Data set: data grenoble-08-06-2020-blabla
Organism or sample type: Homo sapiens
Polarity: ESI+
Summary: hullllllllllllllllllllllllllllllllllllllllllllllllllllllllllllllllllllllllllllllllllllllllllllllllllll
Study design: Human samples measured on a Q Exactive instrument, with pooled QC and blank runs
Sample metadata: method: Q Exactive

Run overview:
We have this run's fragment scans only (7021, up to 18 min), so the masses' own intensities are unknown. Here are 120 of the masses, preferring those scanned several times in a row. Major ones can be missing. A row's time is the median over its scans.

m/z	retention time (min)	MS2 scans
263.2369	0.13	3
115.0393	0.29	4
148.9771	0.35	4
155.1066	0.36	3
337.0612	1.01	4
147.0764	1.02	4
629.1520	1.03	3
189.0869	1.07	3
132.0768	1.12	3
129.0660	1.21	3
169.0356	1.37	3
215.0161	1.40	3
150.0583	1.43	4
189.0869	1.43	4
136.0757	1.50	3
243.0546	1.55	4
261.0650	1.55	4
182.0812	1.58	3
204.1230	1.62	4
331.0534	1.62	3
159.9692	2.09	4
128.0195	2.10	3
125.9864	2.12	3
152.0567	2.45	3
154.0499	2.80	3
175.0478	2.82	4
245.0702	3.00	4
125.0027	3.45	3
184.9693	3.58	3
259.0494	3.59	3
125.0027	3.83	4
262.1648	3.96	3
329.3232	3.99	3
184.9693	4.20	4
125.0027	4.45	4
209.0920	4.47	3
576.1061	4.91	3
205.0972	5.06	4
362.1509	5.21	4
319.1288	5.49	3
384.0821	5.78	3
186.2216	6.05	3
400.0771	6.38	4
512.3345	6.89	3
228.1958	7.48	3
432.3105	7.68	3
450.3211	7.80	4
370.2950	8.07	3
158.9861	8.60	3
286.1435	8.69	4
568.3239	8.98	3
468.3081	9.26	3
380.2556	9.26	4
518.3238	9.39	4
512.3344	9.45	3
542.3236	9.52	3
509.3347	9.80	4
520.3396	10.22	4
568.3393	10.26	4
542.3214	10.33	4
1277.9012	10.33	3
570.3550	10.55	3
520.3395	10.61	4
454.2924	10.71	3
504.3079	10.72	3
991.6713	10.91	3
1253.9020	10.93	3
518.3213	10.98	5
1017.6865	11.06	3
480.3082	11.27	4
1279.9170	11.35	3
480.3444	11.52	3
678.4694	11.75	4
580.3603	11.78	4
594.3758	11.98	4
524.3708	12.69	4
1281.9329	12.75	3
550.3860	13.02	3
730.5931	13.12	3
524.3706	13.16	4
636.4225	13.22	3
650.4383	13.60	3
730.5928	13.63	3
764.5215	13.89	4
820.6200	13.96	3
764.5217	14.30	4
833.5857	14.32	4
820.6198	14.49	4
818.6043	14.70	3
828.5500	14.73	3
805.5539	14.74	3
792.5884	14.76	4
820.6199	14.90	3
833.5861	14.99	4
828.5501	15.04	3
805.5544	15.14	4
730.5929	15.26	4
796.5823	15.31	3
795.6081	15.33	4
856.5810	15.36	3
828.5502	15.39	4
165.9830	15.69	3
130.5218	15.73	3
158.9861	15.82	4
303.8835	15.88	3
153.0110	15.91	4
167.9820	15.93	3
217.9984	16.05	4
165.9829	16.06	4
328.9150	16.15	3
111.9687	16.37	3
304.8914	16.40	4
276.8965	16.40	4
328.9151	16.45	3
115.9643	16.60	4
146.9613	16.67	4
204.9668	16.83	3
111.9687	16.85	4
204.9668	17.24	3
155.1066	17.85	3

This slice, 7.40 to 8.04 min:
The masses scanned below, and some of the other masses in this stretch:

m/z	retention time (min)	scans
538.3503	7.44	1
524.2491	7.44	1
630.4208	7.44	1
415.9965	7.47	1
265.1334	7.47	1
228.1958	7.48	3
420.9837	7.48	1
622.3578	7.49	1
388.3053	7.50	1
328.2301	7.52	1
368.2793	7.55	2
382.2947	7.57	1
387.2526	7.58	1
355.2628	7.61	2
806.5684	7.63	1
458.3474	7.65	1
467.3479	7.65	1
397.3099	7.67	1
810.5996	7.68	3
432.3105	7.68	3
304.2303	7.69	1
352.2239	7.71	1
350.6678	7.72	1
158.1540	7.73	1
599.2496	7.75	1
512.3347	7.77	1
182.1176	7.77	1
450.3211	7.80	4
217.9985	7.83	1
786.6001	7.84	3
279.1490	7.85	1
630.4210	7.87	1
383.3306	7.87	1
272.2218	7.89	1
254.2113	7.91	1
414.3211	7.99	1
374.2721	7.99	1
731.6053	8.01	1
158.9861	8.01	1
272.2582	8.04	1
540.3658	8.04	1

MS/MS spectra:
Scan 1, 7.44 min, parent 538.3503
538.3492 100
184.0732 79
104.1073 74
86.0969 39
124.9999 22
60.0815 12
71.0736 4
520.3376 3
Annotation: Lipid LPC 18:1;O (C26H52NO8P, [M+H]+); chains and positions are not fixed.
Peaks: 538.3492 C26H53NO8P+ (precursor); 184.0732 C5H15NO4P+; 124.9999 C2H6O4P+; 104.1073 C5H14NO+; 86.0969 C5H12N+; 60.0815 C3H10N+

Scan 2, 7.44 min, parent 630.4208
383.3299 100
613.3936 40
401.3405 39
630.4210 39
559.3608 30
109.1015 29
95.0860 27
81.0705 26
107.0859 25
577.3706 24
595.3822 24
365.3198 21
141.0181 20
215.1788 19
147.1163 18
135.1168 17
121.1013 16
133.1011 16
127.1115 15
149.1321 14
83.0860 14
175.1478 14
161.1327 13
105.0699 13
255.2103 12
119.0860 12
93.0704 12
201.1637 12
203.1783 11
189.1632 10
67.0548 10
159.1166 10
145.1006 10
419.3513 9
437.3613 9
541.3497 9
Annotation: Ion C33H60NO10+, likely [M+NH4]+ of C33H56O10; structure open. Likely class: Steroids and steroid derivatives.
Peaks: 630.4210 C33H60NO10+ (precursor); 201.1637 C15H21+; 175.1478 C13H19+; 161.1327 C12H17+; 159.1166 C12H15+; 149.1321 C11H17+; 147.1163 C11H15+; 145.1006 C11H13+; 141.0181 C6H5O4+; 135.1168 C10H15+; 133.1011 C10H13+; 127.1115 C8H15O+; 121.1013 C9H13+; 119.0860 C9H11+; 109.1015 C8H13+; 107.0859 C8H11+; 105.0699 C8H9+; 95.0860 C7H11+; 93.0704 C7H9+; 83.0860 C6H11+; 81.0705 C6H9+; 67.0548 C5H7+

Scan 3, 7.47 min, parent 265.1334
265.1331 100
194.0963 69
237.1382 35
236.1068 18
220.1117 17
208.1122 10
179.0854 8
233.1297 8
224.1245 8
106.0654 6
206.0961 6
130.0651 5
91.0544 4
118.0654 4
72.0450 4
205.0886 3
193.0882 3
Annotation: Ion C17H17N2O+, likely [M+H]+ of C17H16N2O; structure open.
Ranked candidates for C17H16N2O [M+H]+: O=C1CNCC2c3ccccc3Cc3ccccc3N12 (in silico) (0.13); O=C1NCCN2c3ccccc3Cc3ccccc3C12 (in silico) (0.08); O=C1CN2CCc3ccccc3C2c2ccccc2N1 (0.03); something else (0.76)
Peaks: 265.1331 C17H17N2O+ (precursor); 236.1068 C16H14NO+ (loss of CH3N); 208.1122 C15H14N+ (loss of C2H3NO); 206.0961 C15H12N+ (loss of C2H5NO); 194.0963 C14H12N+ (loss of C3H5NO); 179.0854 C14H11+ (loss of C3H6N2O); 130.0651 C9H8N+ (loss of C8H9NO); 118.0654 C8H8N+ (loss of C9H9NO); 106.0654 C7H8N+ (loss of C10H9NO); 91.0544 C7H7+ (loss of C10H10N2O); 72.0450 C3H6NO+ (loss of C14H11N)

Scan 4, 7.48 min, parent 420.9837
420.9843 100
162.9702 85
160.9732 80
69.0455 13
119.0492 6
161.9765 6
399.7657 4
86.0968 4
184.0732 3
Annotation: Likely inorganic or metal-containing ion.

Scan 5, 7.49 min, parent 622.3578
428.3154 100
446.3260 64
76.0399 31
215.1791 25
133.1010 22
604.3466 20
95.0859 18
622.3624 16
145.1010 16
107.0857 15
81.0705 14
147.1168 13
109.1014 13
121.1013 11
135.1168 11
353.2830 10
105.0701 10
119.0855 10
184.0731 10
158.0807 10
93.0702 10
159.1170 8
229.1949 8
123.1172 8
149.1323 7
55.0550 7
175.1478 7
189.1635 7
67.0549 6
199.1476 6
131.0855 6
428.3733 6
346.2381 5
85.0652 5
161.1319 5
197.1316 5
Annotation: Best ion formula, uncertain: C33H52NO10+.
Peaks: 622.3624 C33H52NO10+ (precursor); 346.2381 C21H32NO3+; 229.1949 C17H25+; 215.1791 C16H23+; 189.1635 C14H21+; 175.1478 C13H19+; 159.1170 C12H15+; 158.0807 C7H12NO3+; 149.1323 C11H17+; 147.1168 C11H15+; 145.1010 C11H13+; 135.1168 C10H15+; 133.1010 C10H13+; 131.0855 C10H11+; 123.1172 C9H15+; 121.1013 C9H13+; 119.0855 C9H11+; 109.1014 C8H13+; 107.0857 C8H11+; 105.0701 C8H9+; 95.0859 C7H11+; 93.0702 C7H9+; 85.0652 C5H9O+; 81.0705 C6H9+; 76.0399 C2H6NO2+; 67.0549 C5H7+; 55.0550 C4H7+

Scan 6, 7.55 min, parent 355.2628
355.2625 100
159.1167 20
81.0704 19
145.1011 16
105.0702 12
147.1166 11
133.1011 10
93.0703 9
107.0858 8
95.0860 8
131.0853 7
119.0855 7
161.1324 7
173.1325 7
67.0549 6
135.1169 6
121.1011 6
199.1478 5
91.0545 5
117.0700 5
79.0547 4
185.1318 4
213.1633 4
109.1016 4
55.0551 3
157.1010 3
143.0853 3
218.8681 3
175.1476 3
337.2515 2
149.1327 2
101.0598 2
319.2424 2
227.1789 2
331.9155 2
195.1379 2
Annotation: Composition C24H35O2+; not identified further. May be an in-source fragment.
Peaks: 355.2625 C24H35O2+ (precursor); 319.2424 C24H31+ (loss of 2 H2O); 199.1478 C15H19+ (loss of C9H16O2); 195.1379 C12H19O2+ (loss of C12H16); 173.1325 C13H17+ (loss of C11H18O2); 161.1324 C12H17+ (loss of C12H18O2); 159.1167 C12H15+ (loss of C12H20O2); 157.1010 C12H13+ (loss of C12H22O2); 149.1327 C11H17+; 147.1166 C11H15+; 145.1011 C11H13+; 143.0853 C11H11+; 135.1169 C10H15+; 133.1011 C10H13+; 131.0853 C10H11+; 121.1011 C9H13+; 119.0855 C9H11+; 117.0700 C9H9+; 109.1016 C8H13+; 107.0858 C8H11+; 105.0702 C8H9+; 101.0598 C5H9O2+; 95.0860 C7H11+; 93.0703 C7H9+; 91.0545 C7H7+; 81.0704 C6H9+; 79.0547 C6H7+; 67.0549 C5H7+; 55.0551 C4H7+

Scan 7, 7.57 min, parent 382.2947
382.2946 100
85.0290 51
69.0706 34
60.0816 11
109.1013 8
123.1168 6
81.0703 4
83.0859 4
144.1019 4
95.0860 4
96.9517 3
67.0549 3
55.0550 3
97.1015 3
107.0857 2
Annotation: Composition C22H40NO4+; not identified further.
Peaks: 382.2946 C22H40NO4+ (precursor); 144.1019 C7H14NO2+; 123.1168 C9H15+; 109.1013 C8H13+; 107.0857 C8H11+; 97.1015 C7H13+; 95.0860 C7H11+; 85.0290 C4H5O2+; 83.0859 C6H11+; 81.0703 C6H9+; 69.0706 C5H9+; 67.0549 C5H7+; 60.0816 C3H10N+; 55.0550 C4H7+

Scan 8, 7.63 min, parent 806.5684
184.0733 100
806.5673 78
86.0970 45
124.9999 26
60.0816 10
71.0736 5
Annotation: Lipid PC 38:6 (C46H80NO8P, [M+H]+); chains and positions are not fixed.
Peaks: 806.5673 C46H81NO8P+ (precursor); 184.0733 C5H15NO4P+; 124.9999 C2H6O4P+; 86.0970 C5H12N+; 60.0816 C3H10N+

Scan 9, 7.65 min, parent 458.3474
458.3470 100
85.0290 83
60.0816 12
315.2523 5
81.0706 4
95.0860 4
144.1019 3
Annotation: CAR 18:1;O2, C25H47NO6, [M+H]+; acylcarnitine by its class-specific fragments.
Peaks: 458.3470 C25H48NO6+ (precursor); 144.1019 C7H14NO2+; 95.0860 C7H11+; 85.0290 C4H5O2+; 81.0706 C6H9+; 60.0816 C3H10N+

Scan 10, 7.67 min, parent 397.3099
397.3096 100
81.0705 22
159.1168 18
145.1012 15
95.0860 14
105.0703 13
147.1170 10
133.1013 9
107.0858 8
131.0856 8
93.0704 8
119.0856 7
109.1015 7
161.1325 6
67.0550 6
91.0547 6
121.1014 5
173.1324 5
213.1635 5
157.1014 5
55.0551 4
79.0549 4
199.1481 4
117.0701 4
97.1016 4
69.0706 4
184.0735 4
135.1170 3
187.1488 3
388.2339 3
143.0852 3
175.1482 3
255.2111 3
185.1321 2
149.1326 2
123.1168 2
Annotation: Composition C27H41O2+; not identified further. Likely class: Steroids and steroid derivatives.
Ranked candidates: 3beta,7alpha-Dihydroxy-5-cholestenoate, CC(CCCC(C)C1CCC2C3C(O)C=C4CC(O)CCC4(C)C3CCC12C)C(=O)O as [M+H-2H2O]+ (0.22); CC(CCCC(C)C1CCC2C3C=CC4=CC(O)CCC4(C)C3CCC12C)C(=O)O as [M+H-H2O]+ (0.04); 3beta,4beta-dihydroxycholest-5-en-26-oate, CC(CCCC(C)C1CCC2C3CC=C4C(O)C(O)CCC4(C)C3CCC12C)C(=O)O as [M+H-2H2O]+ (0.04); something else (0.70)
Peaks: 397.3096 C27H41O2+ (precursor); 255.2111 C19H27+ (loss of C8H14O2); 213.1635 C16H21+ (loss of C11H20O2); 199.1481 C15H19+ (loss of C12H22O2); 187.1488 C14H19+; 185.1321 C14H17+; 175.1482 C13H19+; 173.1324 C13H17+; 161.1325 C12H17+; 159.1168 C12H15+; 157.1014 C12H13+; 149.1326 C11H17+; 147.1170 C11H15+; 145.1012 C11H13+; 143.0852 C11H11+; 135.1170 C10H15+; 133.1013 C10H13+; 131.0856 C10H11+; 123.1168 C9H15+; 121.1014 C9H13+; 119.0856 C9H11+; 117.0701 C9H9+; 109.1015 C8H13+; 107.0858 C8H11+; 105.0703 C8H9+; 97.1016 C7H13+; 95.0860 C7H11+; 93.0704 C7H9+; 91.0547 C7H7+; 81.0705 C6H9+; 79.0549 C6H7+; 69.0706 C5H9+; 67.0550 C5H7+; 55.0551 C4H7+

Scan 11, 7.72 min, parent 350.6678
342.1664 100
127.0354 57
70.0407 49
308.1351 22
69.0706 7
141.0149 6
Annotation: By mass alone: 70.0407 C2H4N3+, 69.0706 C5H9+.

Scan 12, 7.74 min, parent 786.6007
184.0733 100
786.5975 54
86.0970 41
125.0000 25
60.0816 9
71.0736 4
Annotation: [M+H]+ of PC 36:2, C44H84NO8P (rule-based lipid annotation). Sum composition; the individual chains are not resolved.
Peaks: 786.5975 C44H85NO8P+ (precursor); 184.0733 C5H15NO4P+; 125.0000 C2H6O4P+; 86.0970 C5H12N+; 60.0816 C3H10N+

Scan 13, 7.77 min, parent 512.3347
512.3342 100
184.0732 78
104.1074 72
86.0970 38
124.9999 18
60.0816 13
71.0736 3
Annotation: Tentatively the lipid LPC 16:0;O (C24H50NO8P, [M+H]+).
Peaks: 512.3342 C24H51NO8P+ (precursor); 184.0732 C5H15NO4P+; 124.9999 C2H6O4P+; 104.1074 C5H14NO+; 86.0970 C5H12N+; 60.0816 C3H10N+

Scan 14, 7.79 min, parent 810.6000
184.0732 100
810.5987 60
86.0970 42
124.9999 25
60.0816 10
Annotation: phosphatidylcholine; PC 38:4; C46H84NO8P; [M+H]+.
Peaks: 810.5987 C46H85NO8P+ (precursor); 184.0732 C5H15NO4P+; 124.9999 C2H6O4P+; 86.0970 C5H12N+; 60.0816 C3H10N+

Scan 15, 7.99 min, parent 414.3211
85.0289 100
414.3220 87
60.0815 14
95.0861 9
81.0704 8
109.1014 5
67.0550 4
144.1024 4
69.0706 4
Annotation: Level 3: CAR 16:1;O | C23H43NO5 | [M+H]+. The places of the oxygens and of any double bond are not determined.
Peaks: 414.3220 C23H44NO5+ (precursor); 144.1024 C7H14NO2+; 109.1014 C8H13+; 95.0861 C7H11+; 85.0289 C4H5O2+; 81.0704 C6H9+; 69.0706 C5H9+; 67.0550 C5H7+; 60.0815 C3H10N+

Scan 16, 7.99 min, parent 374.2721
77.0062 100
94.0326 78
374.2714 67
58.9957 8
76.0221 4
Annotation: Best ion formula, uncertain: C20H40NO3S+.
Ranked candidates for C20H39NO3S [M+H]+: CCCCCCC(O)CC=CCCCCCCCC(=O)NCCSO (in silico) (0.14); something else (0.86)
Peaks: 374.2714 C20H40NO3S+ (precursor); 94.0326 C2H8NOS+; 77.0062 C2H5OS+; 76.0221 C2H6NS+; 58.9957 C2H3S+

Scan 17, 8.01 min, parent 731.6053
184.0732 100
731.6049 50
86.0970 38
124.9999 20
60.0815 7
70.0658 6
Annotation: Fragments are those of a sphingomyelin. Mass fits SM 36:1;O2, C41H83N2O6P, as [M+H]+. Only the total of carbons and double bonds is known.
Peaks: 731.6049 C41H84N2O6P+ (precursor); 184.0732 C5H15NO4P+; 124.9999 C2H6O4P+; 86.0970 C5H12N+; 70.0658 C4H8N+; 60.0815 C3H10N+

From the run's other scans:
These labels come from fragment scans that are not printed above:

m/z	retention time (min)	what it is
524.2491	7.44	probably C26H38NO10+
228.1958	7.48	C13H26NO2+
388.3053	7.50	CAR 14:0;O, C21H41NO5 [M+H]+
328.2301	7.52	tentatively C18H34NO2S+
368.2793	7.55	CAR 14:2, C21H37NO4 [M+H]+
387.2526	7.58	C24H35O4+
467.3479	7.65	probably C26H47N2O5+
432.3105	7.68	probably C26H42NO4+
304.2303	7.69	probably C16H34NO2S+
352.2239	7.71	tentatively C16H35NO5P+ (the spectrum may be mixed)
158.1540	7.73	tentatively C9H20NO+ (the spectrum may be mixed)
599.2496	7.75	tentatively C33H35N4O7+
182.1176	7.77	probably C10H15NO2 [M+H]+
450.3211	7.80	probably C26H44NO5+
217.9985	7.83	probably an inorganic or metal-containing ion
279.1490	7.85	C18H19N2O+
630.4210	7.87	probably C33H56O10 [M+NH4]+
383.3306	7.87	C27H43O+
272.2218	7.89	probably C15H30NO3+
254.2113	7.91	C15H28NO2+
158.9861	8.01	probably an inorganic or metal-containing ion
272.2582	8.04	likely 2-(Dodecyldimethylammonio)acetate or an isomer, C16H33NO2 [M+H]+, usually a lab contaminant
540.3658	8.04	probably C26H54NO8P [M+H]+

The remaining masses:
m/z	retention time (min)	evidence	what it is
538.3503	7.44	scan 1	LPC 18:1;O, C26H52NO8P [M+H]+
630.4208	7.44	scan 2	probably C33H56O10 [M+NH4]+
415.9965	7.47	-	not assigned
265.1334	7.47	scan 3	probably C17H16N2O [M+H]+
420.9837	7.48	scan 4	probably an inorganic or metal-containing ion
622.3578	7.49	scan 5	tentatively C33H52NO10+
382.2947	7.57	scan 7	C22H40NO4+
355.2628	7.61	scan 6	C24H35O2+
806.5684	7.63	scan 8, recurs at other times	PC 38:6, C46H80NO8P [M+H]+ (perhaps background, or a peak's tail)
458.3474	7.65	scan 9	CAR 18:1;O2, C25H47NO6 [M+H]+
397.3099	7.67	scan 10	C27H41O2+
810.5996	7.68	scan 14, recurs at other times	PC 38:4, C46H84NO8P [M+H]+ (perhaps background, or a peak's tail)
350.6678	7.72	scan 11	not assigned
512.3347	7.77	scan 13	tentatively LPC 16:0;O, C24H50NO8P [M+H]+
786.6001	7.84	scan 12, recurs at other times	PC 36:2, C44H84NO8P [M+H]+ (perhaps background, or a peak's tail)
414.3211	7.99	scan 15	CAR 16:1;O, C23H43NO5 [M+H]+
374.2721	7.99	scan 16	tentatively C20H40NO3S+
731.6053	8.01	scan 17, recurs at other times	SM 36:1;O2, C41H83N2O6P [M+H]+ (perhaps background, or a peak's tail)